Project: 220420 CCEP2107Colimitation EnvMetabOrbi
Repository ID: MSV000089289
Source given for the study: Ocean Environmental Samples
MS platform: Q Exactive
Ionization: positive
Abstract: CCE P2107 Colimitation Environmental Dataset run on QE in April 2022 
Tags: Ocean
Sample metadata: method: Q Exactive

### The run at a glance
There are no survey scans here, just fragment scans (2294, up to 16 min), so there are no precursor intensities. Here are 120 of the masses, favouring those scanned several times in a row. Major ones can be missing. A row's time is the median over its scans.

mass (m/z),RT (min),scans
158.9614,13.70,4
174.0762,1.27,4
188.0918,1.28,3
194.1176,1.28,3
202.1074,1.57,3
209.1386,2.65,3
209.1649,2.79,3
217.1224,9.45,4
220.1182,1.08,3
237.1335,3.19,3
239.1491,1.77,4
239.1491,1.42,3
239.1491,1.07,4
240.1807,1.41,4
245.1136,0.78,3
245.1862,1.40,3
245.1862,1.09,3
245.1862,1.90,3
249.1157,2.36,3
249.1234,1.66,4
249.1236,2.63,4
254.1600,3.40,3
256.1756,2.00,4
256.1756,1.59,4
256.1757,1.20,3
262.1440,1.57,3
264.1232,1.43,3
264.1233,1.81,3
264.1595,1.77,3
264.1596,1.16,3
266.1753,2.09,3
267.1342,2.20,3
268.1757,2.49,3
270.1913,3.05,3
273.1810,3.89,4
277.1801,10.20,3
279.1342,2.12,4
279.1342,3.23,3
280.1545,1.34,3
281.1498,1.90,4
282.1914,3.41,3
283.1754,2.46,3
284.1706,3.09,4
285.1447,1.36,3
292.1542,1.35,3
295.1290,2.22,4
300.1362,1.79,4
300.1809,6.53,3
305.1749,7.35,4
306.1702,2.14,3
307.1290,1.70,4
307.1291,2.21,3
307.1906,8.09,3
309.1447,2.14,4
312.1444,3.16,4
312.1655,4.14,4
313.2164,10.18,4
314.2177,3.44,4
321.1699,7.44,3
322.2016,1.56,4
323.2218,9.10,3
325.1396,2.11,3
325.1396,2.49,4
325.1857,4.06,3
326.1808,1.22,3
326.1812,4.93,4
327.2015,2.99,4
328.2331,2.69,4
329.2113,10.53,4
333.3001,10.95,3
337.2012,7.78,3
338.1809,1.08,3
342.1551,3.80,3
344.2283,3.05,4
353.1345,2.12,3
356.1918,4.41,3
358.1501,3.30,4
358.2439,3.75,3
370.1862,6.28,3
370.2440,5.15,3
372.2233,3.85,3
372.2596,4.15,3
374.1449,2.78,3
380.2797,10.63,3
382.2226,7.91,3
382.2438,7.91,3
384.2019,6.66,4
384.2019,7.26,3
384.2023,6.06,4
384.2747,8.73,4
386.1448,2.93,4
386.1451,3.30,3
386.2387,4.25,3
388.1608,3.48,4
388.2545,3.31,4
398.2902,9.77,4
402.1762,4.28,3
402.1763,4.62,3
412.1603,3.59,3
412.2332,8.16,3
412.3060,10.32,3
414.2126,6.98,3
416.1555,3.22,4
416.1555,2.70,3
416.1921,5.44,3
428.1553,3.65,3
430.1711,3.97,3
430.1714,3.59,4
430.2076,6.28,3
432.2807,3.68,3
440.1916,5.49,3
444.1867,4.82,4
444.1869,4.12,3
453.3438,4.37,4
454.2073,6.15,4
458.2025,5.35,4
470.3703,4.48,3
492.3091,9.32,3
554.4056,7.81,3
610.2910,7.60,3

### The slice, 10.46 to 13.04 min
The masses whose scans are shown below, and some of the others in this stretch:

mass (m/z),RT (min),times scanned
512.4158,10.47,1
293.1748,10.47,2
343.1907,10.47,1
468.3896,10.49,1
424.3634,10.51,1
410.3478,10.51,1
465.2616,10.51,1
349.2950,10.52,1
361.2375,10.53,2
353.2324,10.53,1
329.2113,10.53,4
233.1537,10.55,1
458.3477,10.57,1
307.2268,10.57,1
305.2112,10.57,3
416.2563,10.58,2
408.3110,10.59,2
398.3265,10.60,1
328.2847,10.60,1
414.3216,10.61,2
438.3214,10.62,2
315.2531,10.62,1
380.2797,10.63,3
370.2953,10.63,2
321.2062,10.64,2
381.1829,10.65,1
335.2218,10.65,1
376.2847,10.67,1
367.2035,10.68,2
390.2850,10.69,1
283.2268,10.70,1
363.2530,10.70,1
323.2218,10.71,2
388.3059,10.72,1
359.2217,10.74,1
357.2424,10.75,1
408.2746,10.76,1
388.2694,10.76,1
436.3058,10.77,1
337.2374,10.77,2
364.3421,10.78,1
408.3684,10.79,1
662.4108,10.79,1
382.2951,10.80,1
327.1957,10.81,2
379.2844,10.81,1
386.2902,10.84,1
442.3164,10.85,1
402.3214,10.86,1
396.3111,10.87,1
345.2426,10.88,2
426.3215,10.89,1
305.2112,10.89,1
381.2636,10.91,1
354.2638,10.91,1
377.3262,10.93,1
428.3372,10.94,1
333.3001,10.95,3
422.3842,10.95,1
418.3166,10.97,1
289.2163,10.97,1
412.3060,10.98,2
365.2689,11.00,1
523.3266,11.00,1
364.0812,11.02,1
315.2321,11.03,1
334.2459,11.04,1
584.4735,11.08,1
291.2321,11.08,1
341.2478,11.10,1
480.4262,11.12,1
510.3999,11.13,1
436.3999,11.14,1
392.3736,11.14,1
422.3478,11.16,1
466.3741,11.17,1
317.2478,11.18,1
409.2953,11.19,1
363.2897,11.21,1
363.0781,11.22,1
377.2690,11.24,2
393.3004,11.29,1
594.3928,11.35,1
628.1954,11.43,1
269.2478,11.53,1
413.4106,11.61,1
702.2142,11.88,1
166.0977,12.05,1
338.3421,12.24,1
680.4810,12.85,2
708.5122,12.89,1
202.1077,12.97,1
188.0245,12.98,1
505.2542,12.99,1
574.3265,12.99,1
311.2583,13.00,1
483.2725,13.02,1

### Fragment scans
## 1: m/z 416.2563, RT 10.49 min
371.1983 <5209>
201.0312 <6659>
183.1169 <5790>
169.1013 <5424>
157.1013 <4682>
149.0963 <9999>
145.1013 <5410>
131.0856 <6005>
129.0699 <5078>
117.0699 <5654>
Ranked ion formulas (unconfirmed): C21H39NO5P+, score 0.30. Mass differences fit C2H7N to 371.1983. Low-mass fragments fit 169.1013 C13H13+, 157.1013 C12H13+, 149.0963 C10H13O+, 145.1013 C11H13+, 131.0856 C10H11+, 129.0699 C10H9+, 117.0699 C9H9+.

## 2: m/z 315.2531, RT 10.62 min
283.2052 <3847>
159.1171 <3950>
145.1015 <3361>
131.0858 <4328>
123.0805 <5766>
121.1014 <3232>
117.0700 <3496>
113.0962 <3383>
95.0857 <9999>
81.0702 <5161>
Ion C18H35O4+, likely [M+H]+ of C18H34O4; structure open. (p = 0.85).
Fragment ions:
- 81.0702 C6H9+
- 95.0857 C7H11+
- 113.0962 C7H13O+
- 117.0700 C9H9+
- 121.1014 C9H13+
- 123.0805 C8H11O+
- 131.0858 C10H11+
- 145.1015 C11H13+
- 159.1171 C12H15+

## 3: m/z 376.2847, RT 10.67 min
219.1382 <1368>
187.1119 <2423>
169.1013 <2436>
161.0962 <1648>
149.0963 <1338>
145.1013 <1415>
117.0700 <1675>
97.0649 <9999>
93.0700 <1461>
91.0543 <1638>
The ion is C23H38NO3+. (p = 0.99).
Fragment ions:
- 91.0543 C7H7+
- 93.0700 C7H9+
- 97.0649 C6H9O+
- 117.0700 C9H9+
- 145.1013 C11H13+
- 149.0963 C10H13O+
- 161.0962 C11H13O+
- 169.1013 C13H13+
- 187.1119 C13H15O+
- 219.1382 C14H19O2+

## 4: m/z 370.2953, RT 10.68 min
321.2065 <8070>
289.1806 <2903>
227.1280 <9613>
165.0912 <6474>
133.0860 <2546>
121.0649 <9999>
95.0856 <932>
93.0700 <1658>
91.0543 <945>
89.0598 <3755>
Ion C21H40NO4+, likely [M+NH4]+ of C21H36O4; structure open. (p = 0.87).
Fragment ions:
- 91.0543 C7H7+
- 93.0700 C7H9+
- 95.0856 C7H11+
- 121.0649 C8H9O+
- 165.0912 C10H13O2+
- 227.1280 C12H19O4+

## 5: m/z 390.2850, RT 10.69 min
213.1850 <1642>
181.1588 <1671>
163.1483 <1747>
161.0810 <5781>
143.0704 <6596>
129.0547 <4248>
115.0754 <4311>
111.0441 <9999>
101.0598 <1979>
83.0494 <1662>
The ion is C20H40NO6+. (p = 1.00). Likely class: Fatty Acyls.
Fragment ions:
- 83.0494 C5H7O+
- 101.0598 C5H9O2+
- 111.0441 C6H7O2+
- 115.0754 C6H11O2+
- 129.0547 C6H9O3+
- 143.0704 C7H11O3+
- 161.0810 C7H13O4+
- 163.1483 C12H19+
- 181.1588 C12H21O+
- 213.1850 C13H25O2+

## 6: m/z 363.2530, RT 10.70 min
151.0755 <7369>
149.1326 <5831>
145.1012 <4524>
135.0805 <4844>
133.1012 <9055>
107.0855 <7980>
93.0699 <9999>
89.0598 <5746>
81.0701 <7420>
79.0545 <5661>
Ion C22H35O4+, likely [M+H]+ of C22H34O4; structure open. (p = 0.87).
Fragment ions:
- 79.0545 C6H7+
- 81.0701 C6H9+
- 93.0699 C7H9+
- 107.0855 C8H11+
- 133.1012 C10H13+
- 135.0805 C9H11O+
- 145.1012 C11H13+
- 149.1326 C11H17+
- 151.0755 C9H11O2+

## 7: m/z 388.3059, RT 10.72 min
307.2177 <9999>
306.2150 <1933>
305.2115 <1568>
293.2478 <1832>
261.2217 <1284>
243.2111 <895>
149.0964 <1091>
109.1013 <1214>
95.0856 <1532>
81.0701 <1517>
Ion formula probably C21H42NO5+. This ion alone may not settle the call. Some main peaks are unassigned, so the spectrum may be mixed.

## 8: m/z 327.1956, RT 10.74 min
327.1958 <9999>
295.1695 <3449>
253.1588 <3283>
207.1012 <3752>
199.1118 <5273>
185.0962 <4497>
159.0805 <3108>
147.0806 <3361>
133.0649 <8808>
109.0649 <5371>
The ion is C21H27O3+. (p = 1.00).
Fragment ions:
- 109.0649 C7H9O+
- 133.0649 C9H9O+
- 147.0806 C10H11O+
- 159.0805 C11H11O+
- 185.0962 C13H13O+
- 199.1118 C14H15O+
- 207.1012 C12H15O3+
- 253.1588 C18H21O+ loss of C3H6O2
- 295.1695 C20H23O2+ loss of CH4O
- 327.1958 C21H27O3+ precursor

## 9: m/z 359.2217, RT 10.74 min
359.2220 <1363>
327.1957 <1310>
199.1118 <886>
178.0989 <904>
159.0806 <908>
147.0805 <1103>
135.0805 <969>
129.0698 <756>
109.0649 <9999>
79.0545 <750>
The ion is C22H31O4+. (p = 1.00).
Fragment ions:
- 79.0545 C6H7+
- 109.0649 C7H9O+
- 129.0698 C10H9+
- 135.0805 C9H11O+
- 147.0805 C10H11O+
- 159.0806 C11H11O+
- 199.1118 C14H15O+
- 327.1957 C21H27O3+ loss of CH4O
- 359.2220 C22H31O4+ precursor

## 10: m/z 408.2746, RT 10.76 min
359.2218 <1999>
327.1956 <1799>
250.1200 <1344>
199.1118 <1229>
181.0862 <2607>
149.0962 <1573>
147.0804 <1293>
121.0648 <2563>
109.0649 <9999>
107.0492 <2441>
Ion formula probably C23H38NO5+. (p = 0.84).
Fragment ions:
- 107.0492 C7H7O+
- 109.0649 C7H9O+
- 121.0648 C8H9O+
- 147.0804 C10H11O+
- 149.0962 C10H13O+
- 181.0862 C10H13O3+
- 199.1118 C14H15O+
- 250.1200 C14H18O4+•
- 327.1956 C21H27O3+
- 359.2218 C22H31O4+

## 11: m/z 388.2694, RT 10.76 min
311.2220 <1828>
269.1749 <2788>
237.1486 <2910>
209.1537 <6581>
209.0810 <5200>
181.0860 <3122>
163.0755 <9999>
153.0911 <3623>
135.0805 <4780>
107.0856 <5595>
Ion C20H38NO6+, likely [M+NH4]+ of C20H34O6; structure open. (p = 0.99).
Fragment ions:
- 107.0856 C8H11+
- 135.0805 C9H11O+
- 153.0911 C9H13O2+
- 163.0755 C10H11O2+
- 181.0860 C10H13O3+
- 209.0810 C11H13O4+
- 209.1537 C13H21O2+
- 269.1749 C15H25O4+
- 311.2220 C18H31O4+ loss of C2H7NO2

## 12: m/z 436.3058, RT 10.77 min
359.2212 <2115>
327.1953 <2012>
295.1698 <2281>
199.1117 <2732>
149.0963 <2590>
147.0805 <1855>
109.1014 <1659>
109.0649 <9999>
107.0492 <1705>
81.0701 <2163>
Ion formula probably C25H42NO5+. (p = 0.57).
Fragment ions:
- 81.0701 C6H9+
- 107.0492 C7H7O+
- 109.0649 C7H9O+
- 109.1014 C8H13+
- 147.0805 C10H11O+
- 149.0963 C10H13O+
- 199.1117 C14H15O+
- 359.2212 C22H31O4+

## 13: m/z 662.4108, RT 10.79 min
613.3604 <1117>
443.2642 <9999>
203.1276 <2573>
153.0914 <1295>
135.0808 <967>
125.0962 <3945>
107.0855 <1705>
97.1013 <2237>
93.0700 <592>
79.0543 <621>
Ion C33H60NO12+, likely [M+NH4]+ of C33H56O12; structure open. (p = 0.98).
Candidates for C33H56O12 [M+NH4]+, with the chance of each:
- COC(=O)CCCCCCCC(=O)OCC(COC(=O)CCCCCCCC(=O)OC)OC(=O)CCCCCCCC(=O)OC (in silico): 17%
- none of these: 83%
Fragment ions:
- 79.0543 C6H7+
- 93.0700 C7H9+
- 97.1013 C7H13+
- 107.0855 C8H11+
- 125.0962 C8H13O+
- 135.0808 C9H11O+
- 153.0914 C9H13O2+
- 203.1276 C10H19O4+
- 443.2642 C23H39O8+
- 613.3604 C32H53O11+

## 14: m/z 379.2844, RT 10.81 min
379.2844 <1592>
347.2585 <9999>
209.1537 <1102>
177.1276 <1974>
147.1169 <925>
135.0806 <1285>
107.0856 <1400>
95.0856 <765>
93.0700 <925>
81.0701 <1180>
The ion is C23H39O4+. (p = 0.99).
Fragment ions:
- 81.0701 C6H9+
- 93.0700 C7H9+
- 95.0856 C7H11+
- 107.0856 C8H11+
- 135.0806 C9H11O+
- 147.1169 C11H15+
- 177.1276 C12H17O+
- 209.1537 C13H21O2+
- 347.2585 C22H35O3+ loss of CH4O
- 379.2844 C23H39O4+ precursor

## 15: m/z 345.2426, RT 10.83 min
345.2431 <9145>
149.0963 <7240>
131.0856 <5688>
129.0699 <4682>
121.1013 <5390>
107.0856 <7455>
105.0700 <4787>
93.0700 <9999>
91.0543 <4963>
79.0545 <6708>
The ion is C22H33O3+. (p = 1.00).
Fragment ions:
- 79.0545 C6H7+
- 91.0543 C7H7+
- 93.0700 C7H9+
- 105.0700 C8H9+
- 107.0856 C8H11+
- 121.1013 C9H13+
- 129.0699 C10H9+
- 131.0856 C10H11+
- 149.0963 C10H13O+
- 345.2431 C22H33O3+ precursor

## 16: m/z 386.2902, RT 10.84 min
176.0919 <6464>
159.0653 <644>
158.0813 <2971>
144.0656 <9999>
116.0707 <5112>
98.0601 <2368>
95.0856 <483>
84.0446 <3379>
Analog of aminoadipic-acid-C14:0 (CCCCCCCCCCCCCC(=O)NC(CCCC(=O)O)C(=O)O); mass difference +14.0157, +CH2. That gives C21H39NO5 ([M+H]+). Reads as one more CH2 (methylated form or homolog).
Fragment ions:
- 84.0446 C4H6NO+
- 95.0856 C7H11+
- 98.0601 C5H8NO+
- 116.0707 C5H10NO2+
- 144.0656 C6H10NO3+
- 158.0813 C7H12NO3+
- 159.0653 C7H11O4+
- 176.0919 C7H14NO4+

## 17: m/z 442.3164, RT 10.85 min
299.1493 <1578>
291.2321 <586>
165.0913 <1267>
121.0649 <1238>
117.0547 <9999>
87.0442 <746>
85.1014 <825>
Ion C24H44NO6+, likely [M+NH4]+ of C24H40O6; structure open. (p = 0.98). Likely class: Phenol ethers.
Candidates for C24H40O6 [M+NH4]+, with the chance of each:
- CCCCCCCCCc1ccc(OCCOCCOCCOCC(=O)OC)cc1: 43%
- CCCCCCC(C)(C)c1ccc(OCCOCCOCCOCC(=O)OC)cc1 (in silico): 4%
- none of these: 53%
Fragment ions:
- 85.1014 C6H13+
- 87.0442 C4H7O2+
- 117.0547 C5H9O3+
- 121.0649 C8H9O+
- 165.0913 C10H13O2+
- 291.2321 C19H31O2+
- 299.1493 C15H23O6+

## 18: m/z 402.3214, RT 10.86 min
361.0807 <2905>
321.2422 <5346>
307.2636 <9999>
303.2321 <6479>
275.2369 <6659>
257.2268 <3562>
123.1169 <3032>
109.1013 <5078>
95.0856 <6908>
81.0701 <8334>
Ion C22H44NO5+, likely [M+NH4]+ of C22H40O5; structure open. (p = 0.95).
Fragment ions:
- 81.0701 C6H9+
- 95.0856 C7H11+
- 109.1013 C8H13+
- 123.1169 C9H15+
- 257.2268 C19H29+
- 275.2369 C19H31O+
- 303.2321 C20H31O2+
- 307.2636 C20H35O2+
- 321.2422 C20H33O3+

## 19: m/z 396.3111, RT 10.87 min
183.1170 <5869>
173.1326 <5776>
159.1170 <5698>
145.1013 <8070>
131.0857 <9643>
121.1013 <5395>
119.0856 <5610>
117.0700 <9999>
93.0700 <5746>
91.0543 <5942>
The ion is C23H42NO4+. (p = 0.99).
Fragment ions:
- 91.0543 C7H7+
- 93.0700 C7H9+
- 117.0700 C9H9+
- 119.0856 C9H11+
- 121.1013 C9H13+
- 131.0857 C10H11+
- 145.1013 C11H13+
- 159.1170 C12H15+
- 173.1326 C13H17+
- 183.1170 C14H15+

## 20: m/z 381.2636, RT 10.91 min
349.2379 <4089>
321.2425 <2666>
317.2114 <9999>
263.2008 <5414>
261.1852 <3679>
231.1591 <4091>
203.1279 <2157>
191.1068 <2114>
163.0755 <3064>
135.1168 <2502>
The ion is C22H37O5+. (p = 0.91).
Fragment ions:
- 135.1168 C10H15+
- 163.0755 C10H11O2+
- 191.1068 C12H15O2+
- 203.1279 C10H19O4+
- 231.1591 C12H23O4+
- 261.1852 C17H25O2+
- 263.2008 C17H27O2+
- 317.2114 C20H29O3+
- 321.2425 C20H33O3+ loss of C2H4O2
- 349.2379 C21H33O4+ loss of CH4O

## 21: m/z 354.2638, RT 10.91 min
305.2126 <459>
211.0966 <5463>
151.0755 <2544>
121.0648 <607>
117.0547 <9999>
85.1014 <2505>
The ion is C20H36NO4+. (p = 1.00).
Fragment ions:
- 85.1014 C6H13+
- 117.0547 C5H9O3+
- 121.0648 C8H9O+
- 151.0755 C9H11O2+
- 211.0966 C11H15O4+

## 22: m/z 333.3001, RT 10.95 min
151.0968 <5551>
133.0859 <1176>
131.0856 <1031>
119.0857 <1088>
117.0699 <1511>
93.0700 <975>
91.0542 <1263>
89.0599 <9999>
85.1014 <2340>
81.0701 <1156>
Ion C19H41O4+, likely [M+H]+ of C19H40O4; structure open. (p = 0.95). Likely class: Organooxygen compounds.
Candidates for C19H40O4 [M+H]+, with the chance of each:
- 2-[2-(2-tridecoxyethoxy)ethoxy]ethanol, CCCCCCCCCCCCCOCCOCCOCCO: 51%
- none of these: 49%
Fragment ions:
- 81.0701 C6H9+
- 85.1014 C6H13+
- 91.0542 C7H7+
- 93.0700 C7H9+
- 119.0857 C9H11+
- 151.0968 C6H15O4+

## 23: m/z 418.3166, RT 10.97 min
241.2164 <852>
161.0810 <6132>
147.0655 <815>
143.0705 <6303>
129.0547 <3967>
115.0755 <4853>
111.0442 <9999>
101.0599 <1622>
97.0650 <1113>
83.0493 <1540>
Ion C22H44NO6+, likely [M+NH4]+ of C22H40O6; structure open. (p = 1.00). Likely class: Fatty Acyls.
Fragment ions:
- 83.0493 C5H7O+
- 97.0650 C6H9O+
- 101.0599 C5H9O2+
- 111.0442 C6H7O2+
- 115.0755 C6H11O2+
- 129.0547 C6H9O3+
- 143.0705 C7H11O3+
- 147.0655 C6H11O4+
- 161.0810 C7H13O4+
- 241.2164 C15H29O2+

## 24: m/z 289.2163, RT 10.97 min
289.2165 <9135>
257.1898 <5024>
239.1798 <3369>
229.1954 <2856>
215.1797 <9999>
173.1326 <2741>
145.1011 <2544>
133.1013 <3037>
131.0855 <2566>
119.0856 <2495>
The ion is C19H29O2+. (p = 1.00).
Fragment ions:
- 119.0856 C9H11+
- 131.0855 C10H11+
- 133.1013 C10H13+
- 145.1011 C11H13+
- 173.1326 C13H17+
- 215.1797 C16H23+ loss of C3H6O2
- 229.1954 C17H25+ loss of C2H4O2
- 239.1798 C18H23+
- 257.1898 C18H25O+ loss of CH4O
- 289.2165 C19H29O2+ precursor

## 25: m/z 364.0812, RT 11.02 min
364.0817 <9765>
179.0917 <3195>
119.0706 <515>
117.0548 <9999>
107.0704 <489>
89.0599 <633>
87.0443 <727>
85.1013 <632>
Low-mass fragments fit 119.0706 C5H11O3+, 117.0548 C5H9O3+, 89.0599 C4H9O2+, 87.0443 C4H7O2+, 85.1013 C6H13+.

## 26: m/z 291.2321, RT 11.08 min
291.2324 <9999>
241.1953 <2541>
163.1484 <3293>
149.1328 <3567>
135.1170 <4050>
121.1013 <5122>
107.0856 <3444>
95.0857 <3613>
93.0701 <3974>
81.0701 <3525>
The ion is C19H31O2+. (p = 1.00). Likely class: Fatty Acyls.
Fragment ions:
- 81.0701 C6H9+
- 93.0701 C7H9+
- 95.0857 C7H11+
- 107.0856 C8H11+
- 121.1013 C9H13+
- 135.1170 C10H15+
- 149.1328 C11H17+
- 163.1484 C12H19+
- 241.1953 C18H25+
- 291.2324 C19H31O2+ precursor

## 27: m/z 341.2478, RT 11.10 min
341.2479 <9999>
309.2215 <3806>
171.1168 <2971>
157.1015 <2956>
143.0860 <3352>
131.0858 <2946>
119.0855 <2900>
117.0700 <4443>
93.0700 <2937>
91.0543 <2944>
The ion is C23H33O2+. (p = 1.00).
Fragment ions:
- 91.0543 C7H7+
- 93.0700 C7H9+
- 117.0700 C9H9+
- 119.0855 C9H11+
- 131.0858 C10H11+
- 143.0860 C11H11+
- 157.1015 C12H13+
- 171.1168 C13H15+
- 309.2215 C22H29O+ loss of CH4O
- 341.2479 C23H33O2+ precursor

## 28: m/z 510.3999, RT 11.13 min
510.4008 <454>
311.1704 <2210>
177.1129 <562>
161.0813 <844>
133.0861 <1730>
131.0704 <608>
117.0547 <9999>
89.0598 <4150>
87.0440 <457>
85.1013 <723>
[M+NH4]+ of C26H52O8; a weak lead is CCCCCCCCCCCCCOCCOCCOCCOCCOCCOCC(=O)OC or something close to it. (p = 0.51). Likely class: Carboxylic acids and derivatives.
Fragment ions:
- 85.1013 C6H13+
- 87.0440 C4H7O2+
- 89.0598 C4H9O2+
- 117.0547 C5H9O3+
- 131.0704 C6H11O3+
- 133.0861 C6H13O3+
- 161.0813 C7H13O4+
- 177.1129 C8H17O4+
- 311.1704 C13H27O8+
- 510.4008 C26H56NO8+ precursor

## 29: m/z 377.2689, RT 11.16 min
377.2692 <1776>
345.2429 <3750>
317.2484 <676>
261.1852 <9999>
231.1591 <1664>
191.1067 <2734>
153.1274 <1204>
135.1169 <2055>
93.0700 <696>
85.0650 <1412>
The ion is C23H37O4+. (p = 0.99).
Fragment ions:
- 85.0650 C5H9O+
- 93.0700 C7H9+
- 135.1169 C10H15+
- 153.1274 C10H17O+
- 191.1067 C12H15O2+
- 231.1591 C12H23O4+
- 261.1852 C17H25O2+
- 317.2484 C21H33O2+ loss of C2H4O2
- 345.2429 C22H33O3+ loss of CH4O
- 377.2692 C23H37O4+ precursor

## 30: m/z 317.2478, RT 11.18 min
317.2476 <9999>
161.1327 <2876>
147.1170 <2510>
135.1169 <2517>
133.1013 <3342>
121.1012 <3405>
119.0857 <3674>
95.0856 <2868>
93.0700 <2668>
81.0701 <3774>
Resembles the [M+H]+ spectrum of FA 20:5 ethyl ester (m/z 331.2632); the precursor differs by -CH2. So [M+H]+ of C21H32O2. Most simply one CH2 fewer (demethylated form or lower homolog), position undetermined.
Fragment ions:
- 81.0701 C6H9+
- 93.0700 C7H9+
- 95.0856 C7H11+
- 119.0857 C9H11+
- 121.1012 C9H13+
- 133.1013 C10H13+
- 135.1169 C10H15+
- 147.1170 C11H15+
- 161.1327 C12H17+
- 317.2476 C21H33O2+ precursor

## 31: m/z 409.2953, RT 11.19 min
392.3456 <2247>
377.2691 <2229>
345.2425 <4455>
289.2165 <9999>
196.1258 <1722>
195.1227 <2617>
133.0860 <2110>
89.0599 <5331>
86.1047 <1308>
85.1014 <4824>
Ion C24H41O5+, likely [M+H]+ of C24H40O5; structure open. (p = 0.94).
Fragment ions:
- 85.1014 C6H13+
- 195.1227 C8H19O5+
- 196.1258 C15H16+•
- 289.2165 C19H29O2+
- 345.2425 C22H33O3+
- 377.2691 C23H37O4+ loss of CH4O

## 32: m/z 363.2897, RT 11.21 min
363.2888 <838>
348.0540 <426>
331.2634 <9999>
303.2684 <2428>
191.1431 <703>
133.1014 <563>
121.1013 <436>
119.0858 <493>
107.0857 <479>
Ion C23H39O3+, likely [M+H]+ of C23H38O3; structure open. (p = 0.89).
Fragment ions:
- 107.0857 C8H11+
- 119.0858 C9H11+
- 121.1013 C9H13+
- 133.1014 C10H13+
- 191.1431 C13H19O+
- 303.2684 C21H35O+ loss of C2H4O2
- 331.2634 C22H35O2+ loss of CH4O
- 363.2888 C23H39O3+ precursor

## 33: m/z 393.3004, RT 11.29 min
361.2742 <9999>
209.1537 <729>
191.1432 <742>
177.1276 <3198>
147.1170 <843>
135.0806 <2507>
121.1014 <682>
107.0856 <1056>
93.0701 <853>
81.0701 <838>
The ion is C24H41O4+. (p = 0.99).
Fragment ions:
- 81.0701 C6H9+
- 93.0701 C7H9+
- 107.0856 C8H11+
- 121.1014 C9H13+
- 135.0806 C9H11O+
- 147.1170 C11H15+
- 177.1276 C12H17O+
- 191.1432 C13H19O+
- 209.1537 C13H21O2+
- 361.2742 C23H37O3+ loss of CH4O

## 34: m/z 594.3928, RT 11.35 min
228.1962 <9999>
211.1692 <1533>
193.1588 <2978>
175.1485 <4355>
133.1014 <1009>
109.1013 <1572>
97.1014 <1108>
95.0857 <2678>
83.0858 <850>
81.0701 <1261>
Ranked ion formulas (unconfirmed): C33H57NO6P+, score 0.28. Low-mass fragments fit 133.1014 C10H13+, 109.1013 C8H13+, 97.1014 C7H13+, 95.0857 C7H11+, 83.0858 C6H11+, 81.0701 C6H9+.

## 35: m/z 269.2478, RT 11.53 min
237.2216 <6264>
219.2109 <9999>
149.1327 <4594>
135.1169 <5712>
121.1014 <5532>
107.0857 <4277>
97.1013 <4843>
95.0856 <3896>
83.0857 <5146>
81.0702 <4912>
The ion is C17H33O2+. (p = 1.00). Likely class: Fatty Acyls.
Candidates for C17H34O3 [M+H-H2O]+, with the chance of each:
- methyl 7-hydroxyhexadecanoate, CCCCCCCCCC(O)CCCCCC(=O)OC: 7%
- methyl 10-hydroxyhexadecanoate, CCCCCCC(O)CCCCCCCCC(=O)OC: 7%
- methyl 8-hydroxyhexadecanoate, CCCCCCCCC(O)CCCCCCC(=O)OC: 6%
- methyl 6-hydroxyhexadecanoate, CCCCCCCCCCC(O)CCCCC(=O)OC: 5%
- methyl 9-hydroxyhexadecanoate, CCCCCCCC(O)CCCCCCCC(=O)OC: 3%
- none of these: 72%
Fragment ions:
- 81.0702 C6H9+
- 83.0857 C6H11+
- 95.0856 C7H11+
- 97.1013 C7H13+
- 107.0857 C8H11+
- 121.1014 C9H13+
- 135.1169 C10H15+
- 219.2109 C16H27+
- 237.2216 C16H29O+ loss of CH4O

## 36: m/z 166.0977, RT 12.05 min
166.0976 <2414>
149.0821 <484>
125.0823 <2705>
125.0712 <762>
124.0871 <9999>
Ion C8H12N3O+, likely [M+H]+ of C8H11N3O; structure open. (p = 0.99).
Candidates for C8H11N3O [M+H]+, with the chance of each:
- N-(2,5-dimethylpyrimidin-4-yl)acetamide, CC(=O)Nc1nc(C)ncc1C (in silico): 8%
- N-(2,6-dimethylpyrimidin-4-yl)acetamide, CC(=O)Nc1cc(C)nc(C)n1 (in silico): 6%
- N-(4,6-dimethylpyrimidin-2-yl)acetamide, CC(=O)Nc1nc(C)cc(C)n1: 6%
- none of these: 80%
Fragment ions:
- 124.0871 C6H10N3+ loss of C2H2O
- 125.0712 C6H9N2O+ loss of C2H3N
- 166.0976 C8H12N3O+ precursor

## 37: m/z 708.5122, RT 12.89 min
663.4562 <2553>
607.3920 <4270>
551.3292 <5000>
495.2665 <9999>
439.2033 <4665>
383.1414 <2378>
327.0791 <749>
Ranked ion formulas (unconfirmed): C44H71NO4P+, score 0.14.

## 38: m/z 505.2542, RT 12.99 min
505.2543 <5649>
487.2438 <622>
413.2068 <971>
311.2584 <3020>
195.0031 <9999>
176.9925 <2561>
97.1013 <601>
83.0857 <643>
Lipid LPG 16:1 (C22H43O9P, [M+Na]+); chains and positions are not fixed. (p = 0.99).
Fragment ions:
- 83.0857 C6H11+
- 97.1013 C7H13+
- 176.9925 C3H7NaO5P+
- 195.0031 C3H9NaO6P+
- 311.2584 C19H35O3+
- 413.2068 C19H35NaO6P+ loss of C3H8O3
- 487.2438 C22H41NaO8P+ loss of H2O
- 505.2543 C22H43NaO9P+ precursor

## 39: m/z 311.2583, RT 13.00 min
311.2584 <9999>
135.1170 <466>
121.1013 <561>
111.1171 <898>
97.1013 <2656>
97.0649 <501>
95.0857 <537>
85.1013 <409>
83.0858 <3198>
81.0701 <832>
The ion is C19H35O3+. (p = 1.00).
Fragment ions:
- 81.0701 C6H9+
- 83.0858 C6H11+
- 85.1013 C6H13+
- 95.0857 C7H11+
- 97.0649 C6H9O+
- 97.1013 C7H13+
- 111.1171 C8H15+
- 121.1013 C9H13+
- 135.1170 C10H15+
- 311.2584 C19H35O3+ precursor

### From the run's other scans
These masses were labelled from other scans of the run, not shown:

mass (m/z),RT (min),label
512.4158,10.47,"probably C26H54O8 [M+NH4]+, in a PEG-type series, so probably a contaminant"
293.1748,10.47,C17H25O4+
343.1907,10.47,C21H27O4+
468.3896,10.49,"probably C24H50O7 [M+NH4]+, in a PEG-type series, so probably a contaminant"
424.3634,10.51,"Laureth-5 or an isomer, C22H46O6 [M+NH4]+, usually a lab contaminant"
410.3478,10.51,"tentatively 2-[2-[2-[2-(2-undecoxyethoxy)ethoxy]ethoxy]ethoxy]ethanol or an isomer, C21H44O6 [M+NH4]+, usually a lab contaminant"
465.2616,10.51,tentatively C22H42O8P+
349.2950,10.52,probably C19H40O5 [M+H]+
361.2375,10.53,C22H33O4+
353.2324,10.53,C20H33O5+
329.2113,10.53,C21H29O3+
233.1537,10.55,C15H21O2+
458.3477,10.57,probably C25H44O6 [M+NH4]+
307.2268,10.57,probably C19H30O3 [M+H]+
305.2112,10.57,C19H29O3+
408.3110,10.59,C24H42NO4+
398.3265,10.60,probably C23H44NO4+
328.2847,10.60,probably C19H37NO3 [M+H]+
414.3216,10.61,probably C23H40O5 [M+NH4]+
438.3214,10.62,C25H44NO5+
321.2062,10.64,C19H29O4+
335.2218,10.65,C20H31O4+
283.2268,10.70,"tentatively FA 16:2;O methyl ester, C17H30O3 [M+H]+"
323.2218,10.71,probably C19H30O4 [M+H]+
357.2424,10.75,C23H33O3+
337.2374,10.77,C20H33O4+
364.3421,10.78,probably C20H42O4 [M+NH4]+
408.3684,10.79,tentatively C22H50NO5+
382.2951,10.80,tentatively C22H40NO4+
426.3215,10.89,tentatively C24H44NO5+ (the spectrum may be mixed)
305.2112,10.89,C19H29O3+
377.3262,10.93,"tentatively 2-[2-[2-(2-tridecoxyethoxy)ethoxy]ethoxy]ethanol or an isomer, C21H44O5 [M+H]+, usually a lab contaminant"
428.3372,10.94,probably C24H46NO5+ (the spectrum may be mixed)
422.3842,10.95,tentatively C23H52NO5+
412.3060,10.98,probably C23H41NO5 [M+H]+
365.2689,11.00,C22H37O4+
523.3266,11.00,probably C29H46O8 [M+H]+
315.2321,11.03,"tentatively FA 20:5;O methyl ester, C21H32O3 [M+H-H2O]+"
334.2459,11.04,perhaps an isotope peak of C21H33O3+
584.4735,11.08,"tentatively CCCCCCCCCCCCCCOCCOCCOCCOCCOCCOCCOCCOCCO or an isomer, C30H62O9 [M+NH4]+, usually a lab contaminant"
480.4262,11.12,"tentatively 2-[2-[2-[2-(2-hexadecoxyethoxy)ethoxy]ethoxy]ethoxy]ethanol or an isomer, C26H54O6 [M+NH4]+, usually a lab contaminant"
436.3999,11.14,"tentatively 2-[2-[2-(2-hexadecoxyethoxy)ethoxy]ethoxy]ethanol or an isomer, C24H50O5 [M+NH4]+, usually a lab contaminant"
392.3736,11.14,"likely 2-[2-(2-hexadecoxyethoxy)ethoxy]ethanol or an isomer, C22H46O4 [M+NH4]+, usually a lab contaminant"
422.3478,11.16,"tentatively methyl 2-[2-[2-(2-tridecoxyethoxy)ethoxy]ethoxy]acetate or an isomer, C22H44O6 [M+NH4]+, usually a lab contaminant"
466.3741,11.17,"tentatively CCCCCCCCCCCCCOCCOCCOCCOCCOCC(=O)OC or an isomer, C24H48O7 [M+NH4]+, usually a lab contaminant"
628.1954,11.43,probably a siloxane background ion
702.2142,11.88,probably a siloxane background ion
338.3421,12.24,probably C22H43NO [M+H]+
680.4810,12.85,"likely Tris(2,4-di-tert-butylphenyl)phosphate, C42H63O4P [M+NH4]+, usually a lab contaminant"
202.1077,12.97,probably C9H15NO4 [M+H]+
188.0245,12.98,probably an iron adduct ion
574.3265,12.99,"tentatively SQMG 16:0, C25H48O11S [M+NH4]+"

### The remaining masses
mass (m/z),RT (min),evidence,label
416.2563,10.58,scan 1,unassigned
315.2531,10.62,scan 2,probably C18H34O4 [M+H]+
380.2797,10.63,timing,probably [M+NH4]+ of the molecule that gives 363.2530 (C22H34O4)
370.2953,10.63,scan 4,probably C21H36O4 [M+NH4]+
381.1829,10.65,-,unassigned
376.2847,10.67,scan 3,C23H38NO3+
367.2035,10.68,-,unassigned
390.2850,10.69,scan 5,C20H40NO6+
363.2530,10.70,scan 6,probably C22H34O4 [M+H]+
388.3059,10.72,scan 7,tentatively C21H42NO5+ (the spectrum may be mixed)
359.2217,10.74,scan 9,C22H31O4+
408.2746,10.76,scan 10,tentatively C23H38NO5+
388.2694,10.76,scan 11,probably C20H34O6 [M+NH4]+
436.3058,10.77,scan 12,tentatively C25H42NO5+
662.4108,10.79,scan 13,probably C33H56O12 [M+NH4]+
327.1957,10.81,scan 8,C21H27O3+
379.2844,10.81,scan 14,C23H39O4+
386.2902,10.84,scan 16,probably C21H39NO5 [M+H]+
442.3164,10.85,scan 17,probably C24H40O6 [M+NH4]+
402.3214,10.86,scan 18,probably C22H40O5 [M+NH4]+
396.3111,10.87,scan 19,C23H42NO4+
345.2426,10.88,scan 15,C22H33O3+
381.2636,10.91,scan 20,C22H37O5+
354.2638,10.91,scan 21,C20H36NO4+
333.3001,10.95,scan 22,probably C19H40O4 [M+H]+
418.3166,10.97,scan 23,probably C22H40O6 [M+NH4]+
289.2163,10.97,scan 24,C19H29O2+
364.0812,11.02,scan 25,unassigned
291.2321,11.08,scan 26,C19H31O2+
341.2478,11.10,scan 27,C23H33O2+
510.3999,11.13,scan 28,"tentatively CCCCCCCCCCCCCOCCOCCOCCOCCOCCOCC(=O)OC or an isomer, C26H52O8 [M+NH4]+, usually a lab contaminant"
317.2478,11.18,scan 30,probably C21H32O2 [M+H]+
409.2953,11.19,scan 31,probably C24H40O5 [M+H]+
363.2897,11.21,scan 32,probably C23H38O3 [M+H]+
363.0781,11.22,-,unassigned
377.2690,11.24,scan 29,C23H37O4+
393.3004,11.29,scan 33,C24H41O4+
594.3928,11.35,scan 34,unassigned
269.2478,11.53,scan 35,C17H33O2+
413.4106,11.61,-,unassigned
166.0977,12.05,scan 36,probably C8H11N3O [M+H]+
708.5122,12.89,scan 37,unassigned
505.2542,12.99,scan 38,"LPG 16:1, C22H43O9P [M+Na]+"
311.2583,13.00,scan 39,C19H35O3+
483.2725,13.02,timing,probably [M+H]+ of the molecule that gives 505.2542 (LPG 16:1)

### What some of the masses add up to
- At 10.70 min, 2 masses probably come from one molecule, C22H34O4: 363.2530 [M+H]+ and 380.2797 [M+NH4]+.
- At 12.99 min, 2 masses probably come from one molecule, LPG 16:1 (C22H43O9P): 505.2542 [M+Na]+ and 483.2725 [M+H]+.